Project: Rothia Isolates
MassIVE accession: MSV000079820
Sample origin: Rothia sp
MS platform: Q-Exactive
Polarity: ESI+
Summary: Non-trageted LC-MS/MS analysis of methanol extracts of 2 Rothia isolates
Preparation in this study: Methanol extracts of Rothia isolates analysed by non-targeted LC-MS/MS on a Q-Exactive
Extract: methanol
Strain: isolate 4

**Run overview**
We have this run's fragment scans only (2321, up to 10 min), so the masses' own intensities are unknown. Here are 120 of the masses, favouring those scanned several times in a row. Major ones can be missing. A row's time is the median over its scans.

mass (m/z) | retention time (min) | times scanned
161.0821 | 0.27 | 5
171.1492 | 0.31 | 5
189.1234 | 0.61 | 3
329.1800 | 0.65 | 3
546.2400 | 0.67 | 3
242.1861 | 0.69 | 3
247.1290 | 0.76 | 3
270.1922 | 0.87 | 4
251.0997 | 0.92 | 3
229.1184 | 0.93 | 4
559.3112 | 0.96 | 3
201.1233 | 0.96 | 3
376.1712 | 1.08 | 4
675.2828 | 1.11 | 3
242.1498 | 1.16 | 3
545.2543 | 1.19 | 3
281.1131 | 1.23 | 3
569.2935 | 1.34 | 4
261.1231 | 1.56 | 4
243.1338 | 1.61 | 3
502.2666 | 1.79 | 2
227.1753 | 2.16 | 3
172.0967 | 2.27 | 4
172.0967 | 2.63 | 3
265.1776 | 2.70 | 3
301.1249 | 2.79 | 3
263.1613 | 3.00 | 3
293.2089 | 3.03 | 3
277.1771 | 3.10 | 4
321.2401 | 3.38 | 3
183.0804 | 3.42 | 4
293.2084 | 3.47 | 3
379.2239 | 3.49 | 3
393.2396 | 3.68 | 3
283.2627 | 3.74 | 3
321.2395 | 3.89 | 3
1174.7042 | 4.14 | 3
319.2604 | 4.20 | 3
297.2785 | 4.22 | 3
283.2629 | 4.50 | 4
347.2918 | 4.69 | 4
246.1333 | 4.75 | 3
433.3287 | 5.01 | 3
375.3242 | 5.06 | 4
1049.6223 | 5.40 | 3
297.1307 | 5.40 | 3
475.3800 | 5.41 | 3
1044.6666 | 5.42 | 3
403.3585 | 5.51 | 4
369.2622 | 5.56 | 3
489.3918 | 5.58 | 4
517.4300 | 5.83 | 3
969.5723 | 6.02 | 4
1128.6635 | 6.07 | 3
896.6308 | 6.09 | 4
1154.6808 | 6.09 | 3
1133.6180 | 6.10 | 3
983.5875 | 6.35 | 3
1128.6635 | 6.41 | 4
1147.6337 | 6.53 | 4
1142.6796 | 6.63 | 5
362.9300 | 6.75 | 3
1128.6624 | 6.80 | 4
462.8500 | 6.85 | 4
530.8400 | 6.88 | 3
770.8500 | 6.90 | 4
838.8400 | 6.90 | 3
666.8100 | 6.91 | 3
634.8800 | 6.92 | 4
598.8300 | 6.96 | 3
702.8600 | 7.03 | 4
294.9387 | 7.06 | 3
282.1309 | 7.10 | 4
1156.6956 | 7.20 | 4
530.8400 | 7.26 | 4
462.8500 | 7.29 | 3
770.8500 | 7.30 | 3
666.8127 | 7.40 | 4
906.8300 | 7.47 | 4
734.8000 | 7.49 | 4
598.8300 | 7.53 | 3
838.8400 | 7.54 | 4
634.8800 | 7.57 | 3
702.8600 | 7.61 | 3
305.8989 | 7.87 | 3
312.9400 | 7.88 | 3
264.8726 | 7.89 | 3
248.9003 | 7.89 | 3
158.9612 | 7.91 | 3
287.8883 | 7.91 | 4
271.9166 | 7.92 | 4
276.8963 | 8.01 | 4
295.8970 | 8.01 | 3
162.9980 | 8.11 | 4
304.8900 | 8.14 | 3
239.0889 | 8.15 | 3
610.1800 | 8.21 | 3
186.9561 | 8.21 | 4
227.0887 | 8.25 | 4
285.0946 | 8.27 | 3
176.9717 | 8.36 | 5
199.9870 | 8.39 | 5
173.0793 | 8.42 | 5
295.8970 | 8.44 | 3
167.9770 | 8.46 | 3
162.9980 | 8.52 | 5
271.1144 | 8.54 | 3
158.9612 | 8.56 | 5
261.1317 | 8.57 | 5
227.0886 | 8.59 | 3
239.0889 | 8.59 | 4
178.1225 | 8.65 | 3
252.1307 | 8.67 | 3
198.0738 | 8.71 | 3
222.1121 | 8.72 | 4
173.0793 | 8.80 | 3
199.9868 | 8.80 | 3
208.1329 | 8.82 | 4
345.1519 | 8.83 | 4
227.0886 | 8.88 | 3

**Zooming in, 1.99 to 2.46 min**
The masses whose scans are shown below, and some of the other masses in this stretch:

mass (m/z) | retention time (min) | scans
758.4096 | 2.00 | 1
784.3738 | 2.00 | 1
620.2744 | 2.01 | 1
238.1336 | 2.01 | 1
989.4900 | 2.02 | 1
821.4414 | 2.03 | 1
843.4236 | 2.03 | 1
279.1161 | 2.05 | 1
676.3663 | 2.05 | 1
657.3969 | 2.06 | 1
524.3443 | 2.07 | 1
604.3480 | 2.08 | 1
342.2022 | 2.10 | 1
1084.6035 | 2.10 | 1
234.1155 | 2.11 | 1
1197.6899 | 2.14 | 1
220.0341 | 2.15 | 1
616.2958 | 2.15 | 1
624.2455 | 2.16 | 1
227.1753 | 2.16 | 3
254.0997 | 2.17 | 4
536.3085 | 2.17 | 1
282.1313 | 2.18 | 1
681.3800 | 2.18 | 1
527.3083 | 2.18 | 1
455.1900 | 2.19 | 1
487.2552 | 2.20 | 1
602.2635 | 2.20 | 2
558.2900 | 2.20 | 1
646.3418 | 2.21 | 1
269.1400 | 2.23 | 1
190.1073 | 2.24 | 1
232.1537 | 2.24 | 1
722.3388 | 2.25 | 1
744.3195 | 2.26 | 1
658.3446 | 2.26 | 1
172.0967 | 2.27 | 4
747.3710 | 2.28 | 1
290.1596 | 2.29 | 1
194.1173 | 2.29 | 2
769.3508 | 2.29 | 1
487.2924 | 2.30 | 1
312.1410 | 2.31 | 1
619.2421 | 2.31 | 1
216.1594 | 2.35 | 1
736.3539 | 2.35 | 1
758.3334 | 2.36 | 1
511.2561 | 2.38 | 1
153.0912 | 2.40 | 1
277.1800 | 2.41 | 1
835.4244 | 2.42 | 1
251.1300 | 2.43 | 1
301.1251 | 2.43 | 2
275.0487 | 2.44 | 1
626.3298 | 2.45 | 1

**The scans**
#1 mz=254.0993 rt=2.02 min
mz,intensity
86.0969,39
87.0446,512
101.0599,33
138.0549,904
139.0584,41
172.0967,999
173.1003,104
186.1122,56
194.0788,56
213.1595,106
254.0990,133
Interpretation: Tentatively 2-[acetyl(2-acetyloxyethyl)amino]ethyl acetate, CC(=O)OCCN(CCOC(C)=O)C(C)=O (C10H17NO5, [M+Na]+). Estimated probability 0.60.
Peak formulas, by exact mass:
254.0990 C10H17NNaO5+ (precursor)
194.0788 C8H13NNaO3+ (loss of C2H4O2)
186.1122 C9H16NO3+ (loss of CHNaO2)
172.0967 C8H14NO3+ (loss of C2H3NaO2)
138.0549 C7H8NO2+
87.0446 C4H7O2+
Structure candidates for C10H17NO5 [M+Na]+, most likely first:
2-[acetyl(2-acetyloxyethyl)amino]ethyl acetate, CC(=O)OCCN(CCOC(C)=O)C(C)=O (60%)
not listed (40%)

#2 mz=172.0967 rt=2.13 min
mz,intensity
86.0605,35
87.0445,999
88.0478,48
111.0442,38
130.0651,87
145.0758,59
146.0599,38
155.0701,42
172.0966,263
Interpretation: Composition C8H14NO3+; not identified further. Estimated probability 0.99.
Peak formulas, by exact mass:
172.0966 C8H14NO3+ (precursor)
155.0701 C8H11O3+ (loss of NH3)
87.0445 C4H7O2+ (loss of C4H7NO)

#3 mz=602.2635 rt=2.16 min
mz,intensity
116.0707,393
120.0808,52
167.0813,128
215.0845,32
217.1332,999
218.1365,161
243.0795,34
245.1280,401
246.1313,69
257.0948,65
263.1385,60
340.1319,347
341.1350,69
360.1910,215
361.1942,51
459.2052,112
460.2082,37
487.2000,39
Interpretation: Likely formula C29H39N5O7S ([M+H]+, ion C29H40N5O7S+). Estimated probability 0.99.
Peak formulas, by exact mass:
459.2052 C23H31N4O4S+
340.1319 C15H22N3O4S+
263.1385 C14H19N2O3+
245.1280 C14H17N2O2+
217.1332 C13H17N2O+
167.0813 C8H11N2O2+
120.0808 C8H10N+
116.0707 C5H10NO2+
Structure candidates for C29H39N5O7S [M+H]+, most likely first:
CSCCC(NC(=O)C1CCC(=O)N1)C(=O)N1CCCC1C(=O)NC(Cc1ccccc1)C(=O)N1CCCC1C(=O)O (in silico) (22%)
not listed (78%)

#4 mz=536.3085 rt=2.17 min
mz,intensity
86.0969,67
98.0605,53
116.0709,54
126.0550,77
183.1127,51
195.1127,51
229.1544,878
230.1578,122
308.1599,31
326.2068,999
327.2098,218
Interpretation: Likely formula C26H41N5O7 ([M+H]+, ion C26H42N5O7+). Estimated probability 1.00.
Peak formulas, by exact mass:
326.2068 C16H28N3O4+
229.1544 C11H21N2O3+
195.1127 C10H15N2O2+
183.1127 C9H15N2O2+
126.0550 C6H8NO2+
116.0709 C5H10NO2+
98.0605 C5H8NO+
86.0969 C5H12N+
Structure candidates for C26H41N5O7 [M+H]+, most likely first:
CCC(C)C(NC(=O)C1CCCN1C(=O)C1CCCN1C(=O)C(NC(=O)C1CCC(=O)N1)C(C)C)C(=O)O (in silico) (10%)
CC(C)CC(NC(=O)C1CCCN1C(=O)C1CCCN1C(=O)C(NC(=O)C1CCC(=O)N1)C(C)C)C(=O)O (in silico) (6%)
not listed (84%)

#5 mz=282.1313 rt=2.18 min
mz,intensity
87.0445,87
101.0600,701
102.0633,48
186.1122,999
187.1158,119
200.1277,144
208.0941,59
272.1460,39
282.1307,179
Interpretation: Small ions: 101.0600 C5H9O2+, 87.0445 C4H7O2+. Tentative formulas, best first: C12H21NNaO5+, score 0.15.

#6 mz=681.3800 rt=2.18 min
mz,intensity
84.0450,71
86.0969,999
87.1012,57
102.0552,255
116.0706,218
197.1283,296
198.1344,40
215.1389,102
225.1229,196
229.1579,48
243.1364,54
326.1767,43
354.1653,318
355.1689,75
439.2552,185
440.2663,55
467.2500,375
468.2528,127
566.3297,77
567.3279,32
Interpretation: Likely formula C32H52N6O10 ([M+H]+, ion C32H53N6O10+). Estimated probability 0.79.
Peak formulas, by exact mass:
467.2500 C22H35N4O7+
440.2663 C24H34N5O3+
354.1653 C16H24N3O6+
229.1579 C16H21O+
225.1229 C11H17N2O3+
215.1389 C10H19N2O3+
197.1283 C10H17N2O2+
116.0706 C5H10NO2+
102.0552 C4H8NO2+
86.0969 C5H12N+
84.0450 C4H6NO+

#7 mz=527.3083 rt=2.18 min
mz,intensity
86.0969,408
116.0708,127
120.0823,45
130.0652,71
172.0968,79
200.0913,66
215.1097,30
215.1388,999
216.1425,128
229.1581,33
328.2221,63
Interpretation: Small ions: 172.0968 C8H14NO3+, 130.0652 C9H8N+, 116.0708 C5H10NO2+, 86.0969 C5H12N+.

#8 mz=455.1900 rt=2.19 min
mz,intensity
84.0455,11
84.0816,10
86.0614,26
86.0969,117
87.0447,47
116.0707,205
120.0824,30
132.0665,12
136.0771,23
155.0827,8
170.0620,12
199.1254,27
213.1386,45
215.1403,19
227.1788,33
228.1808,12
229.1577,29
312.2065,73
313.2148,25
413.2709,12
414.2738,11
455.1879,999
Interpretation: Small ions: 116.0707 C5H10NO2+, 87.0447 C4H7O2+, 86.0969 C5H12N+.

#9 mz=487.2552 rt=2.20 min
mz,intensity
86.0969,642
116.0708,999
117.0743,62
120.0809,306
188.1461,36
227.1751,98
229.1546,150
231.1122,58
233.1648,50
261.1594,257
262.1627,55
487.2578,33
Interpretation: Composition C25H35N4O6+; not identified further. Estimated probability 0.99. Likely class: Polypeptides.
Peak formulas, by exact mass:
487.2578 C25H35N4O6+ (precursor)
261.1594 C15H21N2O2+
233.1648 C14H21N2O+
231.1122 C13H15N2O2+
229.1546 C11H21N2O3+
227.1751 C12H23N2O2+
120.0809 C8H10N+
116.0708 C5H10NO2+
86.0969 C5H12N+

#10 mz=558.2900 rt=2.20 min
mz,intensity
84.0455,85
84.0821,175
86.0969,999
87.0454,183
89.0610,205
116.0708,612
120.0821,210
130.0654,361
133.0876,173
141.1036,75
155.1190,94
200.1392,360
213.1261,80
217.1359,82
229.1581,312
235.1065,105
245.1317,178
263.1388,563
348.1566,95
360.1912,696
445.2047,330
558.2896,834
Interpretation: Appears at about the same time as scan 4, and together they fit one molecule, C26H41N5O7, as [M+H]+ there and [M+Na]+ here. So this ion is probably C26H41N5NaO7+.
Peak formulas, by exact mass:
558.2896 C26H41N5NaO7+ (precursor)
445.2047 C20H30N4NaO6+
360.1912 C19H26N3O4+
263.1388 C14H19N2O3+
245.1317 C19H17+
235.1065 C10H13N5O2+•
229.1581 C16H21O+
200.1392 C9H18N3O2+
130.0654 C9H8N+
116.0708 C5H10NO2+
86.0969 C5H12N+

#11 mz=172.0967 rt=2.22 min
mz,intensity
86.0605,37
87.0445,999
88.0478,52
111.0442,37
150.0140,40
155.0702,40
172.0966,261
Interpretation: Composition C8H14NO3+; not identified further. Estimated probability 0.99.
Peak formulas, by exact mass:
172.0966 C8H14NO3+ (precursor)
87.0445 C4H7O2+ (loss of C4H7NO)

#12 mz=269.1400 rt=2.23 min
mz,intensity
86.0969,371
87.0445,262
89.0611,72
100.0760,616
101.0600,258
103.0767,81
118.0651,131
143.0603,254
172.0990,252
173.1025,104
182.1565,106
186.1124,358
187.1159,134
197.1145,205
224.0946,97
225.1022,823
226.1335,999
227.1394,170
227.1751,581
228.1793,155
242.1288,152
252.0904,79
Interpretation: Losses from the precursor: HCN to 242.1288, HNCO to 226.1335. Small ions: 143.0603 C9H7N2+, 118.0651 C8H8N+, 101.0600 C5H9O2+, 100.0760 C5H10NO+, 87.0445 C4H7O2+, 86.0969 C5H12N+. Tentative formulas, best first: C15H17N4O+, score 0.29.

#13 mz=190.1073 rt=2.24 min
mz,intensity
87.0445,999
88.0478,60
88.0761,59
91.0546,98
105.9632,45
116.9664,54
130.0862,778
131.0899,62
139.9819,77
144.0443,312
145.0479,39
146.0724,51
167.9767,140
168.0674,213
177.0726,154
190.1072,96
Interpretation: Composition C8H16NO4+; not identified further. Estimated probability 1.00.
Peak formulas, by exact mass:
190.1072 C8H16NO4+ (precursor)
130.0862 C6H12NO2+ (loss of C2H4O2)
91.0546 C7H7+
88.0761 C4H10NO+
87.0445 C4H7O2+

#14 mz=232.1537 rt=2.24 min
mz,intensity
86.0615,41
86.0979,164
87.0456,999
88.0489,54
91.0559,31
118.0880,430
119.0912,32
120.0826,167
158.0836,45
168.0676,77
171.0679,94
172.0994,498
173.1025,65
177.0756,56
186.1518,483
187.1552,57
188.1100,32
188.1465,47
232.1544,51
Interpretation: Best ion formula, uncertain: C11H22NO4+. Some main peaks are unassigned, so the spectrum may be mixed.

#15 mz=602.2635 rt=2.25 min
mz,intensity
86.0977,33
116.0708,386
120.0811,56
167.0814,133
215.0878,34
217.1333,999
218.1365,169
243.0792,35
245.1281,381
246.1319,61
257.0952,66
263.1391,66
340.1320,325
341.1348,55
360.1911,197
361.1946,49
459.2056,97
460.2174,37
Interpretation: Likely formula C29H39N5O7S ([M+H]+, ion C29H40N5O7S+). Estimated probability 0.99.
Peak formulas, by exact mass:
459.2056 C23H31N4O4S+
340.1320 C15H22N3O4S+
263.1391 C14H19N2O3+
245.1281 C14H17N2O2+
217.1333 C13H17N2O+
167.0814 C8H11N2O2+
120.0811 C8H10N+
116.0708 C5H10NO2+
Structure candidates for C29H39N5O7S [M+H]+, most likely first:
CSCCC(NC(=O)C1CCC(=O)N1)C(=O)N1CCCC1C(=O)NC(Cc1ccccc1)C(=O)N1CCCC1C(=O)O (in silico) (22%)
not listed (78%)

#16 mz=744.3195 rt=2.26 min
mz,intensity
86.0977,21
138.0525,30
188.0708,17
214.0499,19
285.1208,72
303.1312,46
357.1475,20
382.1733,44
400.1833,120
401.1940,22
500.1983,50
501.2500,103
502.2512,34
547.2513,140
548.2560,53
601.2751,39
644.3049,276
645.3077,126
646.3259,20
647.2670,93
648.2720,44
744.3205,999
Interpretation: Likely formula C37H47N5O10 ([M+Na]+, ion C37H47N5NaO10+). Estimated probability 0.71.
Peak formulas, by exact mass:
744.3205 C37H47N5NaO10+ (precursor)
647.2670 C32H40N4NaO9+ (loss of C5H7NO)
646.3259 C35H44N5O7+ (loss of C2H3NaO3)
644.3049 C33H43N5NaO7+
285.1208 C14H18N2NaO3+
214.0499 C12H8NO3+
188.0708 C11H10NO2+
138.0525 C5H9NNaO2+

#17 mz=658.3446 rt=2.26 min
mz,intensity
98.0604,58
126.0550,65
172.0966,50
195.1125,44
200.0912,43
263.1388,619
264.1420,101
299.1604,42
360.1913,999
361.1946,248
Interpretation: Likely formula C33H47N5O9 ([M+H]+, ion C33H48N5O9+). Estimated probability 0.78.
Peak formulas, by exact mass:
360.1913 C19H26N3O4+
299.1604 C14H23N2O5+
263.1388 C14H19N2O3+
200.0912 C9H14NO4+
195.1125 C10H15N2O2+
172.0966 C8H14NO3+
126.0550 C6H8NO2+
98.0604 C5H8NO+

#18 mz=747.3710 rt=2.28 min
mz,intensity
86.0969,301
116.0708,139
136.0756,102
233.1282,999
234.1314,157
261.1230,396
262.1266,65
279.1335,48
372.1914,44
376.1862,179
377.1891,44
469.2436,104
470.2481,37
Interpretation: Likely formula C39H50N6O9 ([M+H]+, ion C39H51N6O9+). Estimated probability 0.86.
Peak formulas, by exact mass:
376.1862 C19H26N3O5+
372.1914 C20H26N3O4+
279.1335 C14H19N2O4+
261.1230 C14H17N2O3+
233.1282 C13H17N2O2+
136.0756 C8H10NO+
116.0708 C5H10NO2+
86.0969 C5H12N+

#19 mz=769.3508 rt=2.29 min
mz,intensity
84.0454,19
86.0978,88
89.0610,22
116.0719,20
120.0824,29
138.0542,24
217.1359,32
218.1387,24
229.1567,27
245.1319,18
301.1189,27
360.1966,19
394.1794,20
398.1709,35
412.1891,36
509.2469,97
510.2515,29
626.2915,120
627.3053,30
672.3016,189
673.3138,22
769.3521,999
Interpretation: Appears at about the same time as scan 18, and together they fit one molecule, C39H50N6O9, as [M+H]+ there and [M+Na]+ here. So this ion is probably C39H50N6NaO9+.
Peak formulas, by exact mass:
769.3521 C39H50N6NaO9+ (precursor)
626.2915 C30H43N4NaO9+•
398.1709 C21H24N3O5+
245.1319 C19H17+
229.1567 C14H22NaO+
218.1387 C10H20NO4+
138.0542 C7H8NO2+

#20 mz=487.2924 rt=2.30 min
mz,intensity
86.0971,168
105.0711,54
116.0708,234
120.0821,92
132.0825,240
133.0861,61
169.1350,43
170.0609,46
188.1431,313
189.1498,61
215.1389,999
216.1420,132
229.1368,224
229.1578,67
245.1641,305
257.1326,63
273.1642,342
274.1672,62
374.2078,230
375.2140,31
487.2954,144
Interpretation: Likely formula C26H38N4O5 ([M+H]+, ion C26H39N4O5+). Estimated probability 0.76.
Peak formulas, by exact mass:
487.2954 C26H39N4O5+ (precursor)
374.2078 C20H28N3O4+
257.1326 C20H17+
245.1641 C15H21N2O+
215.1389 C10H19N2O3+
188.1431 C13H18N+
170.0609 C11H8NO+
116.0708 C5H10NO2+
86.0971 C5H12N+

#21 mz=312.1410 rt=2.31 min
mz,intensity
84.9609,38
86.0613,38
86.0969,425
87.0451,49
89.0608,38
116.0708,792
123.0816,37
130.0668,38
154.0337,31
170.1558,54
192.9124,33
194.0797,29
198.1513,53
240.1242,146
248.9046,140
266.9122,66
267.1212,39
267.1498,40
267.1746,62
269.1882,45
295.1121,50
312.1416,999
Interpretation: Best ion formula, uncertain: C13H23NNaO6+. This scan alone may not settle the call. Estimated probability 0.76.
Peak formulas, by exact mass:
312.1416 C13H23NNaO6+ (precursor)
267.1212 C12H20NaO5+ (loss of CH3NO)
116.0708 C5H10NO2+
86.0969 C5H12N+

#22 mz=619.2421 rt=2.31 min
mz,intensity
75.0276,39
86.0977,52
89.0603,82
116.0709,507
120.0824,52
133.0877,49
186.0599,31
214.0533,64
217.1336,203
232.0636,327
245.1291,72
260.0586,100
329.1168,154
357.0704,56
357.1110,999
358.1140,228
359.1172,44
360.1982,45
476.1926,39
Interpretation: Best ion formula, uncertain: C29H39N4O9S+. Estimated probability 0.69.
Peak formulas, by exact mass:
357.1110 C15H21N2O6S+
260.0586 C10H14NO5S+
245.1291 C14H17N2O2+
232.0636 C9H14NO4S+
217.1336 C13H17N2O+
214.0533 C9H12NO3S+
116.0709 C5H10NO2+
89.0603 C4H9O2+

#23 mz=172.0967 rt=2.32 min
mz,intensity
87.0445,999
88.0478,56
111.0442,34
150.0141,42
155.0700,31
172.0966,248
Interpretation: Composition C8H14NO3+; not identified further. Estimated probability 0.99.
Peak formulas, by exact mass:
172.0966 C8H14NO3+ (precursor)
87.0445 C4H7O2+ (loss of C4H7NO)

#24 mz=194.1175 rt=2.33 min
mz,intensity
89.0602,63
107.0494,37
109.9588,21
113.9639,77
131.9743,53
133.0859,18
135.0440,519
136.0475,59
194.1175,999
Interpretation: Composition C11H16NO2+; not identified further. Estimated probability 0.99.
Peak formulas, by exact mass:
194.1175 C11H16NO2+ (precursor)
135.0440 C8H7O2+ (loss of C3H9N)
107.0494 C7H7O+ (loss of C4H9NO)

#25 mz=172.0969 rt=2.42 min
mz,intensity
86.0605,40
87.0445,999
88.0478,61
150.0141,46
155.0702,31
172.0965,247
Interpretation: Composition C8H14NO3+; not identified further. Estimated probability 0.99.
Peak formulas, by exact mass:
172.0965 C8H14NO3+ (precursor)
87.0445 C4H7O2+ (loss of C4H7NO)
86.0605 C4H8NO+ (loss of C4H6O2)

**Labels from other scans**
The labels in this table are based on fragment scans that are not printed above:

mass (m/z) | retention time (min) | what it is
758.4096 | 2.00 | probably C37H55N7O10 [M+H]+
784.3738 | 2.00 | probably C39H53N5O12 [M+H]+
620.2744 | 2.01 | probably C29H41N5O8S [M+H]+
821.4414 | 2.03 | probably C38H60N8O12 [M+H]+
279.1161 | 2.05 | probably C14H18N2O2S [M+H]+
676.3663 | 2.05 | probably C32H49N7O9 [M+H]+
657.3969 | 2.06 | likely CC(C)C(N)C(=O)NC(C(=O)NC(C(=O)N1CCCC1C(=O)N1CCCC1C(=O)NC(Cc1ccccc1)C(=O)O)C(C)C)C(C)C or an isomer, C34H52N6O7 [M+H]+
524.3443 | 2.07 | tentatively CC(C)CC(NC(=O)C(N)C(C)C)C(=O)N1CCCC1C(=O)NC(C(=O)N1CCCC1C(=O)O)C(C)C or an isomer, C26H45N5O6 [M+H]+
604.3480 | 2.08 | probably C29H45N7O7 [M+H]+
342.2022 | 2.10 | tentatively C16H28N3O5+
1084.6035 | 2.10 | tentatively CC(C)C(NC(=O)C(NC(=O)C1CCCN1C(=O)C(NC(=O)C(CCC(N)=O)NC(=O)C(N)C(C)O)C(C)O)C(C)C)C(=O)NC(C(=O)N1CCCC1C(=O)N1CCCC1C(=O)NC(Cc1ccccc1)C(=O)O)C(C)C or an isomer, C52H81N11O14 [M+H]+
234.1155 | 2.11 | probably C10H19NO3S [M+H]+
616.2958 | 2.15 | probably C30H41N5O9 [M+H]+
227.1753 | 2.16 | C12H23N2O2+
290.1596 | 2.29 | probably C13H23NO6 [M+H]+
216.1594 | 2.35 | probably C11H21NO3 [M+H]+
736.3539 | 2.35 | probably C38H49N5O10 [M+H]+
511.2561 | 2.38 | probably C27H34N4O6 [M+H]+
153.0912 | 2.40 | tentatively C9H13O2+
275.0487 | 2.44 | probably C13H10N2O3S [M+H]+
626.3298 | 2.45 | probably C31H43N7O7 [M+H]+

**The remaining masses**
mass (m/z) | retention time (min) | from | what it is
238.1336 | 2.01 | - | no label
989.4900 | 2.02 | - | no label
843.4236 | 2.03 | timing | probably [M+Na]+ of the molecule that gives 821.4414 (C38H60N8O12)
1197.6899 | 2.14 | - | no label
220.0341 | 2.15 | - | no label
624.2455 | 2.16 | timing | probably [M+Na]+ of the molecule that gives 602.2635 (C29H39N5O7S)
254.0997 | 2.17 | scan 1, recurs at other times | tentatively 2-[acetyl(2-acetyloxyethyl)amino]ethyl acetate, C10H17NO5 [M+Na]+, usually a lab contaminant (perhaps background, or a peak's tail)
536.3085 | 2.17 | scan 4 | probably C26H41N5O7 [M+H]+
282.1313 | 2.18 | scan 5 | no label
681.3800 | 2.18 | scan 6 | probably C32H52N6O10 [M+H]+
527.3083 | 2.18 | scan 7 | no label
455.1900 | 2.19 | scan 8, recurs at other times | no label (perhaps background, or a peak's tail)
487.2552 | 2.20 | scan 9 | C25H35N4O6+
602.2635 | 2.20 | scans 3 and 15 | probably C29H39N5O7S [M+H]+
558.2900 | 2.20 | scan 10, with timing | probably [M+Na]+ of the molecule that gives 536.3085 (C26H41N5O7)
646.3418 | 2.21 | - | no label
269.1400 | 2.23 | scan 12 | no label
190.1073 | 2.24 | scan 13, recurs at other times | C8H16NO4+ (perhaps background, or a peak's tail)
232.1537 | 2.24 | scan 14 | tentatively C11H22NO4+ (the spectrum may be mixed)
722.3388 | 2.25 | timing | probably [M+H]+ of the molecule that gives 744.3195 (C37H47N5O10)
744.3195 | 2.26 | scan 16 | probably C37H47N5O10 [M+Na]+
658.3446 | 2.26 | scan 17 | probably C33H47N5O9 [M+H]+
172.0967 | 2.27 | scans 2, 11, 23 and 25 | C8H14NO3+
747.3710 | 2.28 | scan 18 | probably C39H50N6O9 [M+H]+
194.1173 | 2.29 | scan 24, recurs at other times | C11H16NO2+ (perhaps background, or a peak's tail)
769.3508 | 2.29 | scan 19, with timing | probably [M+Na]+ of the molecule that gives 747.3710 (C39H50N6O9)
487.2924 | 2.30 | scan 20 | probably C26H38N4O5 [M+H]+
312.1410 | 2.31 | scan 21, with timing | probably [M+Na]+ of the molecule that gives 290.1596 (C13H23NO6)
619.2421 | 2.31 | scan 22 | tentatively C29H39N4O9S+
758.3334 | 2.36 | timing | probably [M+Na]+ of the molecule that gives 736.3539 (C38H49N5O10)
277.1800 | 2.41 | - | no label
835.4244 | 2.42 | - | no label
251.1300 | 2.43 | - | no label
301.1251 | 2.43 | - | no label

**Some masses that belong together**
- At 2.03 min, 2 masses probably come from one molecule, C38H60N8O12: 821.4414 [M+H]+ and 843.4236 [M+Na]+.
- At 2.17 min, 2 masses probably come from one molecule, C26H41N5O7: 536.3085 [M+H]+ and 558.2900 [M+Na]+.
- At 2.20 min, 2 masses probably come from one molecule, C29H39N5O7S: 602.2635 [M+H]+ and 624.2455 [M+Na]+.
- At 2.26 min, 2 masses probably come from one molecule, C37H47N5O10: 744.3195 [M+Na]+ and 722.3388 [M+H]+.
- At 2.28 min, 2 masses probably come from one molecule, C39H50N6O9: 747.3710 [M+H]+ and 769.3508 [M+Na]+.
- At 2.29 min, 2 masses probably come from one molecule, C13H23NO6: 290.1596 [M+H]+ and 312.1410 [M+Na]+.
- At 2.35 min, 2 masses probably come from one molecule, C38H49N5O10: 736.3539 [M+H]+ and 758.3334 [M+Na]+.